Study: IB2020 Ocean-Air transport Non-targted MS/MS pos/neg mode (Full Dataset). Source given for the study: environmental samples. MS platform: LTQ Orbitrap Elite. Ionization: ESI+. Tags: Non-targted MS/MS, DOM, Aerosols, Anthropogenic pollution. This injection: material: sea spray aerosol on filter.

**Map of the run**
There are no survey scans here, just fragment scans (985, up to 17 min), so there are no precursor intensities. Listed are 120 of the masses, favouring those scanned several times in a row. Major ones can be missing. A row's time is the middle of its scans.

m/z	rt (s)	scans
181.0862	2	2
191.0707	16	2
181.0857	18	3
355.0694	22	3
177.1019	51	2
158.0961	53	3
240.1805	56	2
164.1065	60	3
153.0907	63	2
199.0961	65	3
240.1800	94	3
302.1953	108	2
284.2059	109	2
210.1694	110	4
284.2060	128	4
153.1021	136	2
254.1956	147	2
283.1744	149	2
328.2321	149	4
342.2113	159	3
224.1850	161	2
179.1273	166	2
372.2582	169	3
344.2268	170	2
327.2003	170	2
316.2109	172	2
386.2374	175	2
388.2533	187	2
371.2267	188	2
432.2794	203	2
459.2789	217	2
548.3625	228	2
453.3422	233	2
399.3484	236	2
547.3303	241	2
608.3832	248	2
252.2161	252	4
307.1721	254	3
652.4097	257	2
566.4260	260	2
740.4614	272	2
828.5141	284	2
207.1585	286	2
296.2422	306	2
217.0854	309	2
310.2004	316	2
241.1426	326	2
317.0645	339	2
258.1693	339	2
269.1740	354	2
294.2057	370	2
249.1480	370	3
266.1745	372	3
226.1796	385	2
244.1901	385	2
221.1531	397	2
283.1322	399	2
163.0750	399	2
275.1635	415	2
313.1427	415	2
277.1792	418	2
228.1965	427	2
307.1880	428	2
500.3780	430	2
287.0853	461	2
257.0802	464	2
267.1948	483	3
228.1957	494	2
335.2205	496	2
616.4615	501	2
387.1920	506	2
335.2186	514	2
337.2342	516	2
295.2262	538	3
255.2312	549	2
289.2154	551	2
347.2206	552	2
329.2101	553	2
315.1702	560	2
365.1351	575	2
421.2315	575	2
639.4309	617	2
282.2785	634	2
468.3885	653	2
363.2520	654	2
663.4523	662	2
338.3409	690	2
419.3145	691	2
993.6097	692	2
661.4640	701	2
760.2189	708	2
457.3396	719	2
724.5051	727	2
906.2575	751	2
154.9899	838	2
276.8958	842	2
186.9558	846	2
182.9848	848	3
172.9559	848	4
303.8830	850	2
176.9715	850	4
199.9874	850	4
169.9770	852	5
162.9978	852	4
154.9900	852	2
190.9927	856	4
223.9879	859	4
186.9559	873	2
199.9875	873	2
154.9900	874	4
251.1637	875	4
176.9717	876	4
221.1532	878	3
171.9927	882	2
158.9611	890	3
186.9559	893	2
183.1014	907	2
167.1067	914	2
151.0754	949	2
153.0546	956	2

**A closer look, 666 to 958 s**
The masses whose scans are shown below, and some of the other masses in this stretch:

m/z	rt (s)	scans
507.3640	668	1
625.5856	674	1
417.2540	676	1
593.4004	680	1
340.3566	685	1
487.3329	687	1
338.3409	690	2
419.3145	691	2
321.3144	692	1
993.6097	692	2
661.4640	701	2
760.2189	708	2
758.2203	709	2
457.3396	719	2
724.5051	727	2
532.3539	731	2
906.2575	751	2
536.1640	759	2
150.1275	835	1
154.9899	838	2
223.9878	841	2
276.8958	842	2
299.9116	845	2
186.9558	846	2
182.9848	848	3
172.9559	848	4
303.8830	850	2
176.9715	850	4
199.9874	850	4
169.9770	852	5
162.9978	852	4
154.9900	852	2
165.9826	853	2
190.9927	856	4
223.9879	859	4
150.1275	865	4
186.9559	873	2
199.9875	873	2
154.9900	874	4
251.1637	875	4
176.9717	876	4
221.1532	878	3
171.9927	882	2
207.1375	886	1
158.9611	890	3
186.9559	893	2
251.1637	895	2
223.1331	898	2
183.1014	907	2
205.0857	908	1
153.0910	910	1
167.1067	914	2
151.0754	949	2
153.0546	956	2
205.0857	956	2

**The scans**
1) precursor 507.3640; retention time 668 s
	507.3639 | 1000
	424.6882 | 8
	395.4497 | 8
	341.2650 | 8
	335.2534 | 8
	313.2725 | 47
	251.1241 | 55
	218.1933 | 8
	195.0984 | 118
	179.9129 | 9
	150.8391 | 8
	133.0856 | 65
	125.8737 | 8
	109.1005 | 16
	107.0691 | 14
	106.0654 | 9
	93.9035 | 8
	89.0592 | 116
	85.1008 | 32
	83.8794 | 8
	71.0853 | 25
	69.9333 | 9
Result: Tentative composition C28H52NaO6+.
Peak assignments: 507.3639 = precursor | 341.2650 = C18H38NaO4+ loss of C10H14O2 | 313.2725 = C19H37O3+ loss of C9H15NaO3 | 251.1241 = C12H20NaO4+ | 195.0984 = C9H16NaO3+ | 109.1005 = C8H13+ | 107.0691 = C4H11O3+ | 85.1008 = C6H13+ | 71.0853 = C5H11+

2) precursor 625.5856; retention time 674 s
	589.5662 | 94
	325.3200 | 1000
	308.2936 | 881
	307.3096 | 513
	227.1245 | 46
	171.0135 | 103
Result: Tentatively CCCCCCC(O)CCCCCCCCCCC(=O)NCCNC(=O)CCCCCCCCCCC(O)CCCCCC or a related isomer (C38H76N2O4, [M+H]+). Class: Fatty Acyls.
Peak assignments: 589.5662 = C38H73N2O2+ loss of 2 H2O | 325.3200 = C20H41N2O+ | 308.2936 = C20H38NO+ | 307.3096 = C20H39N2+

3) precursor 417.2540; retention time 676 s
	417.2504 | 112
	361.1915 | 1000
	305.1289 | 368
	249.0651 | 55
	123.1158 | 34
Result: Likely formula C25H37O3P ([M+H]+, ion C25H38O3P+). Class: Benzene and substituted derivatives.
Ranked candidates for C25H37O3P [M+H]+: 0.08 CC(C)(C)c1ccc(OP(C)(=O)Oc2ccc(C(C)(C)C)cc2C(C)(C)C)cc1 (in silico) | 0.05 Cc1ccc(OP(O)Oc2ccc(C(C)(C)C)cc2C(C)(C)C)c(C(C)(C)C)c1 | 0.04 Cc1cc(C(C)(C)C)ccc1OP(O)Oc1ccc(C(C)(C)C)cc1C(C)(C)C | 0.83 none of these
Peak assignments: 417.2504 = precursor | 361.1915 = C21H30O3P+ loss of C4H8 | 305.1289 = C17H22O3P+ loss of C8H16

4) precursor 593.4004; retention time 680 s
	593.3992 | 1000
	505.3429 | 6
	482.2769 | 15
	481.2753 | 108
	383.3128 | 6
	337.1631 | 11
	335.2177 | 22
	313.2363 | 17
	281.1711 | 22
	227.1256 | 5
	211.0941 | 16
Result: Likely formula C32H58O8 ([M+Na]+, ion C32H58NaO8+). Class: Fatty Acyls.
Peak assignments: 593.3992 = precursor | 481.2753 = C24H42NaO8+ loss of C8H16 | 383.3128 = C21H44NaO4+ | 335.2177 = C18H32NaO4+ | 313.2363 = C18H33O4+ | 281.1711 = C14H26NaO4+ | 227.1256 = C10H20NaO4+ | 211.0941 = C9H16NaO4+

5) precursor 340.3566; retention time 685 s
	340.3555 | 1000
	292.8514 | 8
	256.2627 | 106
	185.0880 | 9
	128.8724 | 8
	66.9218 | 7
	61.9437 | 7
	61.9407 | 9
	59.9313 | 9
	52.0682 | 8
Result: Tentative composition C22H46NO+.
Peak assignments: 340.3555 = precursor | 256.2627 = C16H34NO+ loss of C6H12

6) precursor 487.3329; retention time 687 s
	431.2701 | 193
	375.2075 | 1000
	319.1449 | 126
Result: Likely formula C30H47O3P ([M+H]+, ion C30H48O3P+). Class: Benzene and substituted derivatives.
Ranked candidates for C30H47O3P [M+H]+: 0.08 CCP(=O)(Oc1ccc(C(C)(C)C)cc1C(C)(C)C)Oc1ccc(C(C)(C)C)cc1C(C)(C)C (in silico) | 0.06 bis(2,4-ditert-butyl-6-methylphenyl) hydrogen phosphite, Cc1cc(C(C)(C)C)cc(C(C)(C)C)c1OP(O)Oc1c(C)cc(C(C)(C)C)cc1C(C)(C)C | 0.04 bis(2,4-ditert-butylphenyl) ethyl phosphite, CCOP(Oc1ccc(C(C)(C)C)cc1C(C)(C)C)Oc1ccc(C(C)(C)C)cc1C(C)(C)C | 0.04 bis(2,6-ditert-butyl-4-methylphenyl) hydrogen phosphite, Cc1cc(C(C)(C)C)c(OP(O)Oc2c(C(C)(C)C)cc(C)cc2C(C)(C)C)c(C(C)(C)C)c1 | 0.78 none of these
Peak assignments: 431.2701 = C26H40O3P+ loss of C4H8 | 375.2075 = C22H32O3P+ loss of C8H16 | 319.1449 = C18H24O3P+ loss of C12H24

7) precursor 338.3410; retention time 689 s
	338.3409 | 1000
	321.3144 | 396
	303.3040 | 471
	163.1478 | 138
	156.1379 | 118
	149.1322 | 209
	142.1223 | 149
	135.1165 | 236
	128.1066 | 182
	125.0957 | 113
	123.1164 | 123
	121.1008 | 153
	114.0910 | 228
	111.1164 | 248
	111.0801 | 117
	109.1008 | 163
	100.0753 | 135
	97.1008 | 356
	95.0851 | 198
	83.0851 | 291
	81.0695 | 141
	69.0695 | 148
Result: FA 22:1 amide, C22H43NO, [M+H]+ (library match). Double-bond position and branching are not determined. Class: fatty acid amide.
Peak assignments: 338.3409 = precursor | 321.3144 = C22H41O+ loss of NH3 | 303.3040 = C22H39+ loss of H2O + NH3 | 163.1478 = C12H19+ | 156.1379 = C9H18NO+ loss of C13H26 | 149.1322 = C11H17+ | 142.1223 = C8H16NO+ loss of C14H28 | 135.1165 = C10H15+ | 128.1066 = C7H14NO+ | 125.0957 = C8H13O+ | 123.1164 = C9H15+ | 121.1008 = C9H13+ | 114.0910 = C6H12NO+ | 111.1164 = C8H15+ | 111.0801 = C7H11O+ | 109.1008 = C8H13+ | 100.0753 = C5H10NO+ | 97.1008 = C7H13+ | 95.0851 = C7H11+ | 83.0851 = C6H11+ | 81.0695 = C6H9+ | 69.0695 = C5H9+

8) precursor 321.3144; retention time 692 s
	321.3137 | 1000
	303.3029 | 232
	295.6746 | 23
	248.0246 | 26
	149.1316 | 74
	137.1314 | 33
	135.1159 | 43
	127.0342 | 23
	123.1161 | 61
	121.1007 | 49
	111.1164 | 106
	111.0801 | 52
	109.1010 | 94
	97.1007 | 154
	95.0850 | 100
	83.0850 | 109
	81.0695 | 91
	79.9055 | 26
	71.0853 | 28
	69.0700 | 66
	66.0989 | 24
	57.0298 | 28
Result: Elutes with scan 7, and the two masses fit one molecule, C22H43NO, as [M+H]+ there and [M+H-NH3]+ here. From this scan alone: Probably FA 22:1, C22H42O2, as [M+H-H2O]+.
Peak assignments: 321.3137 = precursor | 303.3029 = C22H39+ loss of H2O | 149.1316 = C11H17+ loss of C11H24O | 137.1314 = C10H17+ loss of C12H24O | 135.1159 = C10H15+ loss of C12H26O | 123.1161 = C9H15+ loss of C13H26O | 121.1007 = C9H13+ | 111.1164 = C8H15+ | 111.0801 = C7H11O+ | 109.1010 = C8H13+ | 97.1007 = C7H13+ | 95.0850 = C7H11+ | 83.0850 = C6H11+ | 81.0695 = C6H9+ | 71.0853 = C5H11+ | 69.0700 = C5H9+

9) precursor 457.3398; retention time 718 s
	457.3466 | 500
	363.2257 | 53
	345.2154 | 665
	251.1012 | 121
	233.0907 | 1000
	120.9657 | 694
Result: [M+Na]+ of C24H51O4P, probably Tris(2-ethylhexyl)phosphate, CCCCC(CC)COP(=O)(OCC(CC)CCCC)OCC(CC)CCCC. Class: Organic phosphoric acids and derivatives.
Ranked candidates for C24H51O4P [M+Na]+: 0.85 Tris(2-ethylhexyl)phosphate, CCCCC(CC)COP(=O)(OCC(CC)CCCC)OCC(CC)CCCC | 0.05 trioctyl phosphate, CCCCCCCCOP(=O)(OCCCCCCCC)OCCCCCCCC | 0.10 none of these
Peak assignments: 345.2154 = C16H35NaO4P+ loss of C8H16 | 233.0907 = C8H19NaO4P+

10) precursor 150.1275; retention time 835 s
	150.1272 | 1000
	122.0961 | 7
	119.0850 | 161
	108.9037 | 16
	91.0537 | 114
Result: Composition C10H16N+; not identified further. Class: Benzene and substituted derivatives.
Peak assignments: 150.1272 = precursor | 122.0961 = C8H12N+ loss of C2H4 | 119.0850 = C9H11+ loss of CH5N | 91.0537 = C7H7+ loss of C3H9N

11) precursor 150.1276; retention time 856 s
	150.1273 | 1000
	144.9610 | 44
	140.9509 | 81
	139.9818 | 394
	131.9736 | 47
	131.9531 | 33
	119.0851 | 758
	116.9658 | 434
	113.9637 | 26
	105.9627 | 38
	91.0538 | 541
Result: Composition C10H16N+; not identified further. Class: Benzene and substituted derivatives.
Peak assignments: 150.1273 = precursor | 119.0851 = C9H11+ loss of CH5N | 91.0538 = C7H7+ loss of C3H9N

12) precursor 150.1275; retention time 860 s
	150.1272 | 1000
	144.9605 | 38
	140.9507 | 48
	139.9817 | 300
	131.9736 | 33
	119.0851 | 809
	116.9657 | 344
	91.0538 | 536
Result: Composition C10H16N+; not identified further. Class: Benzene and substituted derivatives.
Peak assignments: 150.1272 = precursor | 119.0851 = C9H11+ loss of CH5N | 91.0538 = C7H7+ loss of C3H9N

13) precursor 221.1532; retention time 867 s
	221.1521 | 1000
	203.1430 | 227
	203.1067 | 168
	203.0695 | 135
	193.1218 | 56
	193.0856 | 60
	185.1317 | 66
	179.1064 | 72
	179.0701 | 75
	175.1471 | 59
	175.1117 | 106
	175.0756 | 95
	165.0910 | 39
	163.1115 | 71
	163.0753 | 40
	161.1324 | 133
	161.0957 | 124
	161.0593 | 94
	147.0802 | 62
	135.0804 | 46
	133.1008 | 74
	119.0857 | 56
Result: Composition C14H21O2+; not identified further.
Peak assignments: 221.1521 = precursor | 203.1430 = C14H19O+ loss of H2O | 193.1218 = C12H17O2+ loss of C2H4 | 185.1317 = C14H17+ loss of 2 H2O | 179.1064 = C11H15O2+ loss of C3H6 | 175.1471 = C13H19+ loss of CH2O2 | 175.1117 = C12H15O+ loss of C2H6O | 165.0910 = C10H13O2+ loss of C4H8 | 163.1115 = C11H15O+ loss of C3H6O | 163.0753 = C10H11O2+ loss of C4H10 | 161.1324 = C12H17+ loss of C2H4O2 | 161.0957 = C11H13O+ loss of C3H8O | 147.0802 = C10H11O+ loss of C4H10O | 135.0804 = C9H11O+ loss of C5H10O | 133.1008 = C10H13+ loss of C4H8O2 | 119.0857 = C9H11+ loss of C5H10O2

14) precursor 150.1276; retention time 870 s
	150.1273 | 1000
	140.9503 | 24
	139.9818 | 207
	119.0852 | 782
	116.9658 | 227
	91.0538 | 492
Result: Composition C10H16N+; not identified further. Class: Benzene and substituted derivatives.
Peak assignments: 150.1273 = precursor | 119.0852 = C9H11+ loss of CH5N | 91.0538 = C7H7+ loss of C3H9N

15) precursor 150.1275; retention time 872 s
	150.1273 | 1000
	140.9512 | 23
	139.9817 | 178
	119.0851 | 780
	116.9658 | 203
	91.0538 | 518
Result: Composition C10H16N+; not identified further. Class: Benzene and substituted derivatives.
Peak assignments: 150.1273 = precursor | 119.0851 = C9H11+ loss of CH5N | 91.0538 = C7H7+ loss of C3H9N

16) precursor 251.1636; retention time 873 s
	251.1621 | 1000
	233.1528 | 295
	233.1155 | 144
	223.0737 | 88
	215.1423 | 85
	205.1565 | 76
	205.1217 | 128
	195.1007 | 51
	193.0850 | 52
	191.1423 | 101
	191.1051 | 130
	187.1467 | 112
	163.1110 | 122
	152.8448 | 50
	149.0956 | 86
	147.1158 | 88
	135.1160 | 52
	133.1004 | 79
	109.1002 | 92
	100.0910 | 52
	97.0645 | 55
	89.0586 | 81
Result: Likely formula C15H22O3 ([M+H]+, ion C15H23O3+).
Peak assignments: 251.1621 = precursor | 233.1528 = C15H21O2+ loss of H2O | 215.1423 = C15H19O+ loss of 2 H2O | 205.1217 = C13H17O2+ loss of C2H6O | 195.1007 = C11H15O3+ loss of C4H8 | 193.0850 = C11H13O3+ loss of C4H10 | 191.1423 = C13H19O+ loss of C2H4O2 | 191.1051 = C12H15O2+ loss of C3H8O | 187.1467 = C14H19+ loss of CH2O2 + H2O | 163.1110 = C11H15O+ loss of C4H8O2 | 149.0956 = C10H13O+ loss of C5H10O2 | 147.1158 = C11H15+ loss of C4H8O3 | 135.1160 = C10H15+ loss of C5H8O3 | 133.1004 = C10H13+ loss of C5H10O3 | 109.1002 = C8H13+ loss of C7H10O3 | 97.0645 = C6H9O+ loss of C9H14O2

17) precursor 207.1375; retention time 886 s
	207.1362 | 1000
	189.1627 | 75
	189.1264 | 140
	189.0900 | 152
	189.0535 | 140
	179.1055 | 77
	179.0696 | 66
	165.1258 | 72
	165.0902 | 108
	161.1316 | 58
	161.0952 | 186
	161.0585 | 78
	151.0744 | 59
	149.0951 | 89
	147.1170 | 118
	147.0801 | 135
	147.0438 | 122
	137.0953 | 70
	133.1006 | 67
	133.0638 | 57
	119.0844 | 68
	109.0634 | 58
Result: Composition C13H19O2+; not identified further.
Peak assignments: 207.1362 = precursor | 189.1264 = C13H17O+ loss of H2O | 179.1055 = C11H15O2+ loss of C2H4 | 165.0902 = C10H13O2+ loss of C3H6 | 161.1316 = C12H17+ loss of CH2O2 | 161.0952 = C11H13O+ loss of C2H6O | 151.0744 = C9H11O2+ loss of C4H8 | 149.0951 = C10H13O+ loss of C3H6O | 147.1170 = C11H15+ loss of C2H4O2 | 147.0801 = C10H11O+ loss of C3H8O | 137.0953 = C9H13O+ loss of C4H6O | 133.1006 = C10H13+ loss of C3H6O2 | 133.0638 = C9H9O+ loss of C4H10O | 119.0844 = C9H11+ loss of C4H8O2

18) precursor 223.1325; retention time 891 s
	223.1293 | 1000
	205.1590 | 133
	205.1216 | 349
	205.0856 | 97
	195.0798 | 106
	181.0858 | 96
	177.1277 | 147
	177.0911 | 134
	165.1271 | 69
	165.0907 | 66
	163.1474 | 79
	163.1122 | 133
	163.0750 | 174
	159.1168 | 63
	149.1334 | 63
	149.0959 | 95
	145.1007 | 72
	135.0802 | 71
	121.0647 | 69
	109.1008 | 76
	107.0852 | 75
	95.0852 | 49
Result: Precursor loses H2O to 205.1216, CH2O2 to 177.1277, C2H6O to 177.0911, C2H4O2 to 163.1122. By mass alone: 165.1271 C11H17O+, 165.0907 C10H13O2+, 163.1474 C12H19+, 159.1168 C12H15+, 149.0959 C10H13O+, 145.1007 C11H13+, 135.0802 C9H11O+, 121.0647 C8H9O+, 109.1008 C8H13+, 107.0852 C8H11+, 95.0852 C7H11+.

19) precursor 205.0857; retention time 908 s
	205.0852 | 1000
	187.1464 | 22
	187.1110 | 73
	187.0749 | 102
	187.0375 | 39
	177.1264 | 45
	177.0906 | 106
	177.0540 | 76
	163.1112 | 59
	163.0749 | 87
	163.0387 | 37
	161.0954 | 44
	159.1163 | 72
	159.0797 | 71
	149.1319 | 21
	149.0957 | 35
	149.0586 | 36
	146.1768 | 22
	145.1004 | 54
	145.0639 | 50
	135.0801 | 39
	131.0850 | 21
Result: Composition C12H13O3+; not identified further.
Peak assignments: 205.0852 = precursor | 187.0749 = C12H11O2+ loss of H2O | 177.0906 = C11H13O2+ loss of CO | 177.0540 = C10H9O3+ loss of C2H4 | 163.0749 = C10H11O2+ loss of C2H2O | 163.0387 = C9H7O3+ loss of C3H6 | 161.0954 = C11H13O+ loss of CO2 | 159.0797 = C11H11O+ loss of CH2O2 | 149.0957 = C10H13O+ loss of C2O2 | 149.0586 = C9H9O2+ loss of C3H4O | 145.0639 = C10H9O+ loss of C2H4O2 | 135.0801 = C9H11O+ loss of C3H2O2 | 131.0850 = C10H11+ loss of C2H2O3

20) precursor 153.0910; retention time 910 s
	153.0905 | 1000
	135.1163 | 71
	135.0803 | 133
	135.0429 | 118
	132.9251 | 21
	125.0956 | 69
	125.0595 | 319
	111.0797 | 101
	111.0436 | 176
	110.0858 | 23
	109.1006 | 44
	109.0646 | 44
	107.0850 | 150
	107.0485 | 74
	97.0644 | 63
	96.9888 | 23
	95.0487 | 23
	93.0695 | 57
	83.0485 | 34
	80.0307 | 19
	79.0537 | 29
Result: Composition C9H13O2+; not identified further.
Peak assignments: 153.0905 = precursor | 135.0803 = C9H11O+ loss of H2O | 125.0956 = C8H13O+ loss of CO | 125.0595 = C7H9O2+ loss of C2H4 | 111.0797 = C7H11O+ loss of C2H2O | 111.0436 = C6H7O2+ loss of C3H6 | 109.1006 = C8H13+ loss of CO2 | 109.0646 = C7H9O+ loss of C2H4O | 107.0850 = C8H11+ loss of CH2O2 | 107.0485 = C7H7O+ loss of C2H6O | 97.0644 = C6H9O+ loss of C3H4O | 95.0487 = C6H7O+ loss of C3H6O | 93.0695 = C7H9+ loss of C2H4O2 | 83.0485 = C5H7O+ loss of C4H6O | 79.0537 = C6H7+ loss of C3H6O2

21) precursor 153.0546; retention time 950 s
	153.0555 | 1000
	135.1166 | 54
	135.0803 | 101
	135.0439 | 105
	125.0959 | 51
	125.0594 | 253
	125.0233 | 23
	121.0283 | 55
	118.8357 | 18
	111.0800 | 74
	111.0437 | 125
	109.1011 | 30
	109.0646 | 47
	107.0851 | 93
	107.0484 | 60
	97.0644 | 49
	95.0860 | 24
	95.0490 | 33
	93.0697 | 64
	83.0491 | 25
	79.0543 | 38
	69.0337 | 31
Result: Composition C8H9O3+; not identified further.
Peak assignments: 153.0555 = precursor | 135.0439 = C8H7O2+ loss of H2O | 125.0594 = C7H9O2+ loss of CO | 125.0233 = C6H5O3+ loss of C2H4 | 121.0283 = C7H5O2+ loss of CH4O | 111.0437 = C6H7O2+ loss of C2H2O | 109.0646 = C7H9O+ loss of CO2 | 107.0484 = C7H7O+ loss of CH2O2 | 97.0644 = C6H9O+ loss of C2O2 | 95.0490 = C6H7O+ loss of C2H2O2 | 83.0491 = C5H7O+ loss of C3H2O2 | 79.0543 = C6H7+ loss of C2H2O3 | 69.0337 = C4H5O+ loss of C4H4O2

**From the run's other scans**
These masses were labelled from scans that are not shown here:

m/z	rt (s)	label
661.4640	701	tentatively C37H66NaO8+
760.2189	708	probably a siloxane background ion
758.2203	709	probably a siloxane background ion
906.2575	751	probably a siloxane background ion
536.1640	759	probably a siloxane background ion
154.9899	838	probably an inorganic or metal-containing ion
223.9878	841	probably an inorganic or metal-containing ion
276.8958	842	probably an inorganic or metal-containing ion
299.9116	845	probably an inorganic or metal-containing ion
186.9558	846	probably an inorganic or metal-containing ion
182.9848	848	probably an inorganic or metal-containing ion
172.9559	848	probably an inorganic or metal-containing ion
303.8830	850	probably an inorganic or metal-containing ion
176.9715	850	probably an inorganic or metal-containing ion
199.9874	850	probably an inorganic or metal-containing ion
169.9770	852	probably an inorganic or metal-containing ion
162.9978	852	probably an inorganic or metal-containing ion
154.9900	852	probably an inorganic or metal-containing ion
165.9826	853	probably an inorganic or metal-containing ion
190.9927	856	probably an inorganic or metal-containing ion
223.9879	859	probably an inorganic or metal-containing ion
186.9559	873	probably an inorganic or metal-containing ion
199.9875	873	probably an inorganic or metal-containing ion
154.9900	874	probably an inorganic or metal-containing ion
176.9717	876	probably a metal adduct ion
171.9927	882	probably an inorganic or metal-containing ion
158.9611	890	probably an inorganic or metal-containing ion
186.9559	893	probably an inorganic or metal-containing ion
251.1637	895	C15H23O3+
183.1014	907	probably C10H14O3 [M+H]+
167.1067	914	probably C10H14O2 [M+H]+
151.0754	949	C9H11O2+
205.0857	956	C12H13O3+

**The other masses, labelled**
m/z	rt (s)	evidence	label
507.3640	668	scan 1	tentatively C28H52NaO6+
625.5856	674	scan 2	tentatively CCCCCCC(O)CCCCCCCCCCC(=O)NCCNC(=O)CCCCCCCCCCC(O)CCCCCC or an isomer, C38H76N2O4 [M+H]+, usually a lab contaminant
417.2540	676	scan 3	probably C25H37O3P [M+H]+
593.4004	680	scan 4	probably C32H58O8 [M+Na]+
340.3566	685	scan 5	tentatively C22H46NO+
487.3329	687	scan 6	probably C30H47O3P [M+H]+
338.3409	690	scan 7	putatively FA 22:1 amide, C22H43NO [M+H]+, usually a lab contaminant
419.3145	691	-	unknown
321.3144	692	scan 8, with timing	likely FA 22:1, C22H42O2 [M+H-H2O]+, though it may just be [M+H-NH3]+ of the molecule that gives 338.3409 (putatively FA 22:1 amide), usually a lab contaminant
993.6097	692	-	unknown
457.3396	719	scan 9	likely Tris(2-ethylhexyl)phosphate, C24H51O4P [M+Na]+, usually a lab contaminant
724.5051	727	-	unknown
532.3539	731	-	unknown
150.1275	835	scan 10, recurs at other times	C10H16N+ (perhaps background, or a peak's tail)
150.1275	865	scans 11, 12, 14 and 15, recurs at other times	C10H16N+ (perhaps background, or a peak's tail)
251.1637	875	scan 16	probably C15H22O3 [M+H]+
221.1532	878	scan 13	C14H21O2+
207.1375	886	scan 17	C13H19O2+
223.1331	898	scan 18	unknown
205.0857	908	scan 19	C12H13O3+
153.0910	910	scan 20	C9H13O2+
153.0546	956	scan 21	C8H9O3+